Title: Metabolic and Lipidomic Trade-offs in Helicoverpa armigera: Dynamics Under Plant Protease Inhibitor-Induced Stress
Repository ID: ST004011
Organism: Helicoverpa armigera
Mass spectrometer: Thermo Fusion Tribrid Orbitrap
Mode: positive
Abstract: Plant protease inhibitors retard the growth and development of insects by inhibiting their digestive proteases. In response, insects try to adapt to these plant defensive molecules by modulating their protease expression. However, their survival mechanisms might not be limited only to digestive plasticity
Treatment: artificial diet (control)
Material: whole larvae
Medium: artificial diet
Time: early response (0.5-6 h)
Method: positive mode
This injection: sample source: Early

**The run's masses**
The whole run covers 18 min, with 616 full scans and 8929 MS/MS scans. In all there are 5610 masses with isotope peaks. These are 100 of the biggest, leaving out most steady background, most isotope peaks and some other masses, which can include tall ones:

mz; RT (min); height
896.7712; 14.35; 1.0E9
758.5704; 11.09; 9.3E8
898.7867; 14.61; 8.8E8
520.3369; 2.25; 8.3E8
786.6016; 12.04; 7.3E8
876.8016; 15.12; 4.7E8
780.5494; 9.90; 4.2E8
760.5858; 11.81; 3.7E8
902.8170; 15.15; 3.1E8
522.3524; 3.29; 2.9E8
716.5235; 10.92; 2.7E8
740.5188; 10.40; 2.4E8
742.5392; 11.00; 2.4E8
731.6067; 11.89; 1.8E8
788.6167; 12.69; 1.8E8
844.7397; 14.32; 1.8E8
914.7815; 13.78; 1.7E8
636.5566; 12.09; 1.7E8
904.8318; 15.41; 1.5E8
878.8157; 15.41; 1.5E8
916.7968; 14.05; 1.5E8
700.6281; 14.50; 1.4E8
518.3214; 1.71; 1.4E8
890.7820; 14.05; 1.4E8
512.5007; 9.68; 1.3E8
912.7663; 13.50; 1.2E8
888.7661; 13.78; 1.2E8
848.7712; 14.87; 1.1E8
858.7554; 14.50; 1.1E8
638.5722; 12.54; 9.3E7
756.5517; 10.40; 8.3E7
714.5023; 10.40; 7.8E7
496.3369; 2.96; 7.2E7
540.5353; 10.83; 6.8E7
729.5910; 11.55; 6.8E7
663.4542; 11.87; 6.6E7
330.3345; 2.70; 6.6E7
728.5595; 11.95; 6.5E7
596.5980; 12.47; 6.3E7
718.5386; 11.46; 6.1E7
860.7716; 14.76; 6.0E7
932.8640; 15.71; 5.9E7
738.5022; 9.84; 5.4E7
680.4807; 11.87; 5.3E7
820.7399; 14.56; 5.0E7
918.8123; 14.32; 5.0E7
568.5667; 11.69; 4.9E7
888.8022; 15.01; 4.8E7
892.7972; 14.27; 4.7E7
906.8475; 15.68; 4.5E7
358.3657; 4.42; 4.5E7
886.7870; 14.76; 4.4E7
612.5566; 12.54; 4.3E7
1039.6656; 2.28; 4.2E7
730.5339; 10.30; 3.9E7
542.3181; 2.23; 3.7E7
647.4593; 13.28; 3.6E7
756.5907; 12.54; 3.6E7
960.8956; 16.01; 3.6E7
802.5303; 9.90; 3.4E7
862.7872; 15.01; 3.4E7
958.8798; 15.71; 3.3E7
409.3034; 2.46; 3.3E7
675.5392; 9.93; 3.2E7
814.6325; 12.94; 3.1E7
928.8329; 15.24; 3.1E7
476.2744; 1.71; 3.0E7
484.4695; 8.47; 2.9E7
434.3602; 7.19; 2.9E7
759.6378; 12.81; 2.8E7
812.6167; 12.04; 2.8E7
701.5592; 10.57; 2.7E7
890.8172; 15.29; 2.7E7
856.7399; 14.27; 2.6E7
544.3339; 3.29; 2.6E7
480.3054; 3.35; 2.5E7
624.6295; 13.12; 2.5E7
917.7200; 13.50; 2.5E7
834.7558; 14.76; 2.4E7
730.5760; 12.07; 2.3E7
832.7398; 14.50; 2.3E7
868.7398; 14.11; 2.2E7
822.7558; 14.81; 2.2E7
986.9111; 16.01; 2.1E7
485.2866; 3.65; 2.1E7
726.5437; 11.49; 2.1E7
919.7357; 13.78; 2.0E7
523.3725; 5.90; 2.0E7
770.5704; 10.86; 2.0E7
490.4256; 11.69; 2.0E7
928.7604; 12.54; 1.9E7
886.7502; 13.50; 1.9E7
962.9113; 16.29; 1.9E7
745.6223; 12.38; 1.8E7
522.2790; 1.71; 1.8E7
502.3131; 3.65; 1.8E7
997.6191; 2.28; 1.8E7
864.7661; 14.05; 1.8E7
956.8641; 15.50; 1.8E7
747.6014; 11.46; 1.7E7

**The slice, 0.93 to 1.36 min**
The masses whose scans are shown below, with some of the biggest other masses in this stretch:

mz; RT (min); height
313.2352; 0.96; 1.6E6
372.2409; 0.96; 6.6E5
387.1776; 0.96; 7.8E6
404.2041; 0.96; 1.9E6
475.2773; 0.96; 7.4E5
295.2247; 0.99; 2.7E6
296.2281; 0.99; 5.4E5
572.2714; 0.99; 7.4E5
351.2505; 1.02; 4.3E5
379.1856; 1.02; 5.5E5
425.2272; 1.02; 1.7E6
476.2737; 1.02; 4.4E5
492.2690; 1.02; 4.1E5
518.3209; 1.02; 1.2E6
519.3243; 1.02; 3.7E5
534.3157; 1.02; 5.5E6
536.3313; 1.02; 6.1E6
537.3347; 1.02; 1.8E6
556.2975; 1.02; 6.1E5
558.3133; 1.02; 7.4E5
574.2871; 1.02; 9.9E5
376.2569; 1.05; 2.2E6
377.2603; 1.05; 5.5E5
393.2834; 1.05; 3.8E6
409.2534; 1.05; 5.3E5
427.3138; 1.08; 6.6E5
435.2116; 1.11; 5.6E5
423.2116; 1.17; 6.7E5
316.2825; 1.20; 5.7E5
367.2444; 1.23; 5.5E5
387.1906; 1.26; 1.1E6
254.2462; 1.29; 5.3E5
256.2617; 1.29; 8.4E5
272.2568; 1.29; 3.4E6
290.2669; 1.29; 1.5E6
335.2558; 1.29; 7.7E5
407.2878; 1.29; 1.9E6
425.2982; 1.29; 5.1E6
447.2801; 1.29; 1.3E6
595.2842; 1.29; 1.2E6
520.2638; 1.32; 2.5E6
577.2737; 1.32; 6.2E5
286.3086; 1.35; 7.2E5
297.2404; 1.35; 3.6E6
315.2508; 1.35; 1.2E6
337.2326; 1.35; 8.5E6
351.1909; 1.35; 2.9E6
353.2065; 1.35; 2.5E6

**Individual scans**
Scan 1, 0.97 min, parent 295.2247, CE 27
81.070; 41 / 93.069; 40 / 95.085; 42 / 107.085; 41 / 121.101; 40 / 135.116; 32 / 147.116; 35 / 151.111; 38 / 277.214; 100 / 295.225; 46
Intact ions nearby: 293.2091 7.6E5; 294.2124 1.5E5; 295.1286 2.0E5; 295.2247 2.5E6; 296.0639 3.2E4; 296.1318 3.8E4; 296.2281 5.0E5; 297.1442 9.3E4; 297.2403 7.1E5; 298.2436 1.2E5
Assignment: The ion is C18H31O3+.
Peak formulas, by exact mass:
  295.225: C18H31O3+ precursor
  277.214: C18H29O2+
  151.111: C10H15O+
  147.116: C11H15+
  135.116: C10H15+
  121.101: C9H13+
  107.085: C8H11+
  95.085: C7H11+
  93.069: C7H9+
  81.070: C6H9+

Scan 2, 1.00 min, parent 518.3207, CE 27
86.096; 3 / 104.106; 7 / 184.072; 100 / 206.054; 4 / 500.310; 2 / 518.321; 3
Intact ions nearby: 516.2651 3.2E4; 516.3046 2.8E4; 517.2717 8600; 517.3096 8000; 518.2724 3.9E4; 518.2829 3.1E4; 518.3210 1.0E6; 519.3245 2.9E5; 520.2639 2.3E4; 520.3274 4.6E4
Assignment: Likely formula C26H48NO7P ([M+H]+, ion C26H49NO7P+).
Peak formulas, by exact mass:
  518.321: C26H49NO7P+ precursor
  184.072: C5H15NO4P+
  104.106: C5H14NO+

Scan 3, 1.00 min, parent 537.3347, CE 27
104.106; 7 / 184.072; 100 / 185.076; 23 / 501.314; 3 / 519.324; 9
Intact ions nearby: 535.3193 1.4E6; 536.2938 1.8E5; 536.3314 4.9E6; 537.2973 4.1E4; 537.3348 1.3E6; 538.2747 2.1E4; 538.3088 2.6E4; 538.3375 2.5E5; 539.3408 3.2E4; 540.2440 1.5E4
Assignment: Tentatively the lipid LPC 18:2;O (C26H50NO8P, [M+H]+). The selected precursor is its M+1 isotope peak.

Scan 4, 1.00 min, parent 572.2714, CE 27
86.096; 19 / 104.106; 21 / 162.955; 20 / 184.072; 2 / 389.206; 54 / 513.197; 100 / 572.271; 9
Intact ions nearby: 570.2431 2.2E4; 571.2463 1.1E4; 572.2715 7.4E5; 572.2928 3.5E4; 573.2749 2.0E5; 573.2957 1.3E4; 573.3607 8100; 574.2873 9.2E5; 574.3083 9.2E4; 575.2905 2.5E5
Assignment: Losses from the precursor: C3H9N to 513.197. Fragments with one fitting formula: 104.106 C5H14NO+, 86.096 C5H12N+.

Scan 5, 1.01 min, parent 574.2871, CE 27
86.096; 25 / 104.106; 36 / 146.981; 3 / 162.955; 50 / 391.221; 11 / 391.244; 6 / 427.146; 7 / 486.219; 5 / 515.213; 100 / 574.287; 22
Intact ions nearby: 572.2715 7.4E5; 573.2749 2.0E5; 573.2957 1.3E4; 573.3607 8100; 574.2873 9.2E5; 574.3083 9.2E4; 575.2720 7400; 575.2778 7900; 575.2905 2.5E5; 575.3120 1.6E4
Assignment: Losses from the precursor: C3H9N to 515.213. Fragments with one fitting formula: 104.106 C5H14NO+, 86.096 C5H12N+.

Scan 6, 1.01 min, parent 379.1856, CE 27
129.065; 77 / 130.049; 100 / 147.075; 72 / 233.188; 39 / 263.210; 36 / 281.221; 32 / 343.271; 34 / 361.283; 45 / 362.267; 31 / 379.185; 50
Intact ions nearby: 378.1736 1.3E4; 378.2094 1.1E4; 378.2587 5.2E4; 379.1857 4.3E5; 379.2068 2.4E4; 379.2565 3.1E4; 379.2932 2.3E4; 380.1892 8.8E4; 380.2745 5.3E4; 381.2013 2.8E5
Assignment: Fragments with one fitting formula: 130.049 C5H8NO3+. Ranked ion formulas (unconfirmed): C19H27N2O6+ 0.12.

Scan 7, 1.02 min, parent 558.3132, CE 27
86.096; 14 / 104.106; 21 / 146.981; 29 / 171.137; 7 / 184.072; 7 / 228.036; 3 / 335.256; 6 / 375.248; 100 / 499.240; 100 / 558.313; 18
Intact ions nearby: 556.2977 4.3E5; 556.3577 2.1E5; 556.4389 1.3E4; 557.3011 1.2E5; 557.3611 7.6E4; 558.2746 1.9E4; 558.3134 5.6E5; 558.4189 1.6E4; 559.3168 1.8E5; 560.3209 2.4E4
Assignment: Tentatively the lipid LPC 18:2;O (C26H50NO8P, [M+Na]+). This ion alone may not settle the call.
Peak formulas, by exact mass:
  558.313: C26H50NNaO8P+ precursor
  499.240: C23H41NaO8P+
  171.137: C10H19O2+
  146.981: C2H5NaO4P+
  104.106: C5H14NO+
  86.096: C5H12N+

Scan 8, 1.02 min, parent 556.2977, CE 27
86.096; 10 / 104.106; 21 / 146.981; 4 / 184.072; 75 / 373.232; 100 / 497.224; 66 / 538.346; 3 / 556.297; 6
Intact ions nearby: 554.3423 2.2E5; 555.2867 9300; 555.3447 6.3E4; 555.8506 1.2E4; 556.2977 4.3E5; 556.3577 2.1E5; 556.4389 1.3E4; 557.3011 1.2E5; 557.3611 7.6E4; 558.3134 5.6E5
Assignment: Probably PC 18:2, C26H48NO8P, as [M+Na]+. This ion alone may not settle the call.
Peak formulas, by exact mass:
  556.297: C26H48NNaO8P+ precursor
  497.224: C23H39NaO8P+
  146.981: C2H5NaO4P+
  104.106: C5H14NO+
  86.096: C5H12N+

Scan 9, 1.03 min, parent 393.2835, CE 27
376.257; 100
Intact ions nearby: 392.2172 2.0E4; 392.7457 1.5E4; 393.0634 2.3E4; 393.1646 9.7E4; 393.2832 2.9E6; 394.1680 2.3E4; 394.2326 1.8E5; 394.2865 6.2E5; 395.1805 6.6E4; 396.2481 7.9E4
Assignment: Tentative composition C21H37N4O3+. This ion alone may not settle the call.
Peak formulas, by exact mass:
  376.257: C21H34N3O3+

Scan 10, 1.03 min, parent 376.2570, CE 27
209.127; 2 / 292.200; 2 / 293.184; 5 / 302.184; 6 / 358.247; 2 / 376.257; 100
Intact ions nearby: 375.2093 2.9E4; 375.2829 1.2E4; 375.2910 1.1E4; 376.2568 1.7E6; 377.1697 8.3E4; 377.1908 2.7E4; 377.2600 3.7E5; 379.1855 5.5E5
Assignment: Appears at about the same time as scan 9, which has this ion among its fragments, so it may be a piece formed before the scan. Without that clue: [M+H]+ of C21H33N3O3, probably CC(C)(C)C(=O)Nc1cc(NC(=O)C(C)(C)C)cc(NC(=O)C(C)(C)C)c1.
Peak formulas, by exact mass:
  376.257: C21H34N3O3+ precursor
  358.247: C21H32N3O2+
  302.184: C17H24N3O2+
  293.184: C16H25N2O3+
  292.200: C16H26N3O2+
  209.127: C11H17N2O2+
Ranked candidates for C21H33N3O3 [M+H]+:
  CC(C)(C)C(=O)Nc1cc(NC(=O)C(C)(C)C)cc(NC(=O)C(C)(C)C)c1: 76%
  none of these: 24%

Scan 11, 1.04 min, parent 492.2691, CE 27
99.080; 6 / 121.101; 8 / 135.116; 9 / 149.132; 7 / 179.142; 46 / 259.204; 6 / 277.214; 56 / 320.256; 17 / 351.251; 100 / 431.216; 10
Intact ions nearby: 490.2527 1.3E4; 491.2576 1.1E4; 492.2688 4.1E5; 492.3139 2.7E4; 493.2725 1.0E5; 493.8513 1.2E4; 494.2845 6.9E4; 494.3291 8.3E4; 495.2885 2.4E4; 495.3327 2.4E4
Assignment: Tentatively the lipid LPE 18:3;O (C23H42NO8P, [M+H]+).
Peak formulas, by exact mass:
  431.216: C21H36O7P+
  351.251: C21H35O4+
  320.256: C20H34NO2+
  277.214: C18H29O2+
  259.204: C18H27O+
  179.142: C12H19O+
  149.132: C11H17+
  135.116: C10H15+
  121.101: C9H13+
  99.080: C6H11O+

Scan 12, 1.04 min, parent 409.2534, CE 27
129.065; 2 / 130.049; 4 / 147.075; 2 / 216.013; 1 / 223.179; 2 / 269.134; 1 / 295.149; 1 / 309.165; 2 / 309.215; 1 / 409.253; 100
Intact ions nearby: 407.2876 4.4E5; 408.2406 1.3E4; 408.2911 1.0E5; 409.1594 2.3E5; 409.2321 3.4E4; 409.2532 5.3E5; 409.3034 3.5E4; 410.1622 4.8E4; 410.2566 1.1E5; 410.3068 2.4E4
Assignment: Fragments with one fitting formula: 130.049 C5H8NO3+.

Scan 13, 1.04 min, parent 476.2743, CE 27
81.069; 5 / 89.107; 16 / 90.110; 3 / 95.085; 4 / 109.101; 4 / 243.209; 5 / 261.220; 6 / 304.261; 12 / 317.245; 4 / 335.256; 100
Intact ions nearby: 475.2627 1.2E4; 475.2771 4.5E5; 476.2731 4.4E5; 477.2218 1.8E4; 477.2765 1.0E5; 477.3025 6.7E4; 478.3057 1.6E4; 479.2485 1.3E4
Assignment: Lipid LPE 18:3 (C23H42NO7P, [M+H]+); chains and positions are not fixed.
Peak formulas, by exact mass:
  335.256: C21H35O3+
  304.261: C20H34NO+
  261.220: C18H29O+
  243.209: C18H27+
  95.085: C7H11+
  81.069: C6H9+

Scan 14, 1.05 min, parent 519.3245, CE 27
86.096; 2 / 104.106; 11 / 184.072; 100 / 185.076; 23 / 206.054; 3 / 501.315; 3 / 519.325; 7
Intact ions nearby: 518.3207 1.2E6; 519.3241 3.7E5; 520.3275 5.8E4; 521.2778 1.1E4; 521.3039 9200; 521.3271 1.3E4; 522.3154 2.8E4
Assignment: Tentatively the lipid LPC 18:3 (C26H48NO7P, [M+H]+). The selected precursor is its M+1 isotope peak.

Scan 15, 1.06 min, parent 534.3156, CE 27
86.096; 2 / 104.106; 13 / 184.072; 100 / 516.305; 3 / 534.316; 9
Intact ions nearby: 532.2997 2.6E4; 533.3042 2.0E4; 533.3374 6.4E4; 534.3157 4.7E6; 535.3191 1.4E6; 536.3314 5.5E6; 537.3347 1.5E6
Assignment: Elutes with scan 8, and the two masses fit one molecule, C26H48NO8P, as [M+Na]+ there and [M+H]+ here. Probably PC 18:2, C26H48NO8P, as [M+H]+.
Peak formulas, by exact mass:
  534.316: C26H49NO8P+ precursor
  184.072: C5H15NO4P+
  104.106: C5H14NO+

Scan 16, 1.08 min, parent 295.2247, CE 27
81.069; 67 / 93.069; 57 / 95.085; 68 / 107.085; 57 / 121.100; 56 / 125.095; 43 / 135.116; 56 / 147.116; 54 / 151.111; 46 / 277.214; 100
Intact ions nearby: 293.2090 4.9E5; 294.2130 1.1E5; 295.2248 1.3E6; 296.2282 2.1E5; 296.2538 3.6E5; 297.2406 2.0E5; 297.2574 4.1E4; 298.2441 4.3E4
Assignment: Tentative composition C18H31O3+.
Peak formulas, by exact mass:
  277.214: C18H29O2+
  151.111: C10H15O+
  147.116: C11H15+
  135.116: C10H15+
  125.095: C8H13O+
  121.100: C9H13+
  107.085: C8H11+
  95.085: C7H11+
  93.069: C7H9+
  81.069: C6H9+

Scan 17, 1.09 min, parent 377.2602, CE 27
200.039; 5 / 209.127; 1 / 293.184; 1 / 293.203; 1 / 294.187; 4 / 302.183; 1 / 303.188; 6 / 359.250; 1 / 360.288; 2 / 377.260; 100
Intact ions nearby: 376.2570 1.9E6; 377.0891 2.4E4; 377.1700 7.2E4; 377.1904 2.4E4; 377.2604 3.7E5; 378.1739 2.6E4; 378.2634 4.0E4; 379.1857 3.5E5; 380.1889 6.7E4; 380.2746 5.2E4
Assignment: Tentative composition C21H34N3O3+. The selected precursor is its M+1 isotope peak.

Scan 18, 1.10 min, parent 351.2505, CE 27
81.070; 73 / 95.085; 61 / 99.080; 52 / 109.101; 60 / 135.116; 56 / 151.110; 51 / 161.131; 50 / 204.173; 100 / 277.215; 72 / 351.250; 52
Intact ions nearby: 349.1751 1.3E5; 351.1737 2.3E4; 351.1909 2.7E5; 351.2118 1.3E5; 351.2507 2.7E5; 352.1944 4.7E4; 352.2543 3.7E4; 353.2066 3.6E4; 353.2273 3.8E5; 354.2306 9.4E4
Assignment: Appears at about the same time as scan 11, whose fragments include this mass, so it may be a piece broken off in the ion source. Going by this scan only: Likely formula C21H34O4 ([M+H]+, ion C21H35O4+). The spectrum may be mixed.
Peak formulas, by exact mass:
  351.250: C21H35O4+ precursor
  277.215: C18H29O2+
  161.131: C12H17+
  151.110: C10H15O+
  135.116: C10H15+
  109.101: C8H13+
  99.080: C6H11O+
  95.085: C7H11+
  81.070: C6H9+

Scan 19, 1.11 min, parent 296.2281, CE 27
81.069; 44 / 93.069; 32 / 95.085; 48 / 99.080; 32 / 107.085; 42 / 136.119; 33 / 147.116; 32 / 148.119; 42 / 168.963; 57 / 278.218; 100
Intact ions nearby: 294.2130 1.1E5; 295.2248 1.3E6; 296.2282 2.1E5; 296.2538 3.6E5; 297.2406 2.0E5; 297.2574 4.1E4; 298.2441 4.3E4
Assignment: Tentative composition C18H31O3+. The selected precursor is its M+1 isotope peak. The spectrum may be mixed.

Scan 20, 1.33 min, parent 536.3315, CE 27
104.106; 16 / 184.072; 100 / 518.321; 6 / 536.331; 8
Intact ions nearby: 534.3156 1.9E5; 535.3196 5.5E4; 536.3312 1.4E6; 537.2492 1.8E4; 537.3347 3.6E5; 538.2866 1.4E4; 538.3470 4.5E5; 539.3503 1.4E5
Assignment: This mass peaks at the same time as that of scan 7, and the two masses fit one molecule, C26H50NO8P, as [M+Na]+ there and [M+H]+ here. Tentatively the lipid LPC 18:2;O (C26H50NO8P, [M+H]+).
Peak formulas, by exact mass:
  536.331: C26H51NO8P+ precursor
  518.321: C26H49NO7P+
  184.072: C5H15NO4P+
  104.106: C5H14NO+

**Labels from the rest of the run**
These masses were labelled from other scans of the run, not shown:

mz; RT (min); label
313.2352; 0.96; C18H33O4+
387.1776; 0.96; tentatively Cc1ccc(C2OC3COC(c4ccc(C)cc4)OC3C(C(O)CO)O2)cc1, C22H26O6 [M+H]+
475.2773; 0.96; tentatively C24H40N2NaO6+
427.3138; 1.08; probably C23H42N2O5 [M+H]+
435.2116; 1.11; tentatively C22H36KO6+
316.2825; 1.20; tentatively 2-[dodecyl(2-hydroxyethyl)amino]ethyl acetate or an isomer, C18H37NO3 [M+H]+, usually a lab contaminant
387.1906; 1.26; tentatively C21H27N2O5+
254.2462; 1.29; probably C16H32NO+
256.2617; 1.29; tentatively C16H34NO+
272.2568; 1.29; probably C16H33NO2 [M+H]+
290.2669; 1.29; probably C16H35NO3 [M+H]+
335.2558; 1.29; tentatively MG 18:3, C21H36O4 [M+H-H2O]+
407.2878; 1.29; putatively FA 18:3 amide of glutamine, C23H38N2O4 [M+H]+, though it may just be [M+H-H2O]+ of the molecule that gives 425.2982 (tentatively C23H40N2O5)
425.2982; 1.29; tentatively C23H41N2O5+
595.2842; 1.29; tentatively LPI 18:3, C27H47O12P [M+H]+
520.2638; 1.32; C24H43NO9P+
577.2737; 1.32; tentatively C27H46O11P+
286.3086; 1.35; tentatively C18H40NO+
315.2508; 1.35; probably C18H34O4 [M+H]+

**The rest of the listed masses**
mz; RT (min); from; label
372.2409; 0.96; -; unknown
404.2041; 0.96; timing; probably [M+NH4]+ of the molecule that gives 387.1776 (C22H26O6)
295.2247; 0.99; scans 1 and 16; C18H31O3+
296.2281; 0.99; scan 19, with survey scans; probably an isotope peak of 295.2247
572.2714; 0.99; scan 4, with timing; probably [M+K]+ of the molecule that gives 534.3157 (likely PC 18:2)
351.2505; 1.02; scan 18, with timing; C21H35O4+, probably an in-source fragment of the molecule that gives 492.2690 (tentatively LPE 18:3;O)
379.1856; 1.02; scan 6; unknown
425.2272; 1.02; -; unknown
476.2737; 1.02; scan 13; LPE 18:3, C23H42NO7P [M+H]+
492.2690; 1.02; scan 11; tentatively LPE 18:3;O, C23H42NO8P [M+H]+
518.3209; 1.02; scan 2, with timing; probably [M+H-H2O]+ of the molecule that gives 536.3313 (tentatively LPC 18:2;O)
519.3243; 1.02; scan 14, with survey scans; probably an isotope peak of 518.3209
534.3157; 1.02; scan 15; likely PC 18:2, C26H48NO8P [M+H]+
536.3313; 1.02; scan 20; tentatively LPC 18:2;O, C26H50NO8P [M+H]+
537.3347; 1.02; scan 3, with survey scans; probably an isotope peak of 536.3313
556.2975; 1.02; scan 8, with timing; probably [M+Na]+ of the molecule that gives 534.3157 (likely PC 18:2)
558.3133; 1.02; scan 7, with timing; probably [M+Na]+ of the molecule that gives 536.3313 (tentatively LPC 18:2;O)
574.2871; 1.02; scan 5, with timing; probably [M+K]+ of the molecule that gives 536.3313 (tentatively LPC 18:2;O)
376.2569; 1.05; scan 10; likely CC(C)(C)C(=O)Nc1cc(NC(=O)C(C)(C)C)cc(NC(=O)C(C)(C)C)c1, C21H33N3O3 [M+H]+, usually a lab contaminant
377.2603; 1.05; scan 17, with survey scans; probably an isotope peak of 376.2569
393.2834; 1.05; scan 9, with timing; probably [M+NH4]+ of the molecule that gives 376.2569 (C21H33N3O3), usually a lab contaminant
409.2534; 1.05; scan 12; unknown
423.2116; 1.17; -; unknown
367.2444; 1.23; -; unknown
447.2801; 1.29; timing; probably [M+Na]+ of the molecule that gives 425.2982 (tentatively C23H40N2O5)
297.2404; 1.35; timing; probably [M+H-H2O]+ of the molecule that gives 315.2508 (C18H34O4)
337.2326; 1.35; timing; probably [M+Na]+ of the molecule that gives 315.2508 (C18H34O4)
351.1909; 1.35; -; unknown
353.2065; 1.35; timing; probably [M+K]+ of the molecule that gives 315.2508 (C18H34O4)

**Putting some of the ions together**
- At 0.96 min, 2 masses probably come from one molecule, tentatively Cc1ccc(C2OC3COC(c4ccc(C)cc4)OC3C(C(O)CO)O2)cc1 (C22H26O6): 387.1776 [M+H]+ and 404.2041 [M+NH4]+.
- At 1.02 min, 3 masses probably come from one molecule, likely PC 18:2 (C26H48NO8P): 534.3157 [M+H]+, 556.2975 [M+Na]+ and 572.2714 [M+K]+.
- At 1.02 min, 4 masses probably come from one molecule, tentatively LPC 18:2;O (C26H50NO8P): 536.3313 [M+H]+, 558.3133 [M+Na]+, 574.2871 [M+K]+ and 518.3209 [M+H-H2O]+.
- At 1.02 min, 2 masses probably come from one molecule, tentatively LPE 18:3;O (C23H42NO8P): 492.2690 [M+H]+ and 351.2505 fragment.
- At 1.05 min, 2 masses probably come from one molecule, likely CC(C)(C)C(=O)Nc1cc(NC(=O)C(C)(C)C)cc(NC(=O)C(C)(C)C)c1 (C21H33N3O3), usually a lab contaminant: 376.2569 [M+H]+ and 393.2834 [M+NH4]+.
- At 1.29 min, 2 masses probably come from one molecule, C23H40N2O5: 425.2982 [M+H]+ and 447.2801 [M+Na]+.
- At 1.35 min, 4 masses probably come from one molecule, C18H34O4: 315.2508 [M+H]+, 337.2326 [M+Na]+, 353.2065 [M+K]+ and 297.2404 [M+H-H2O]+.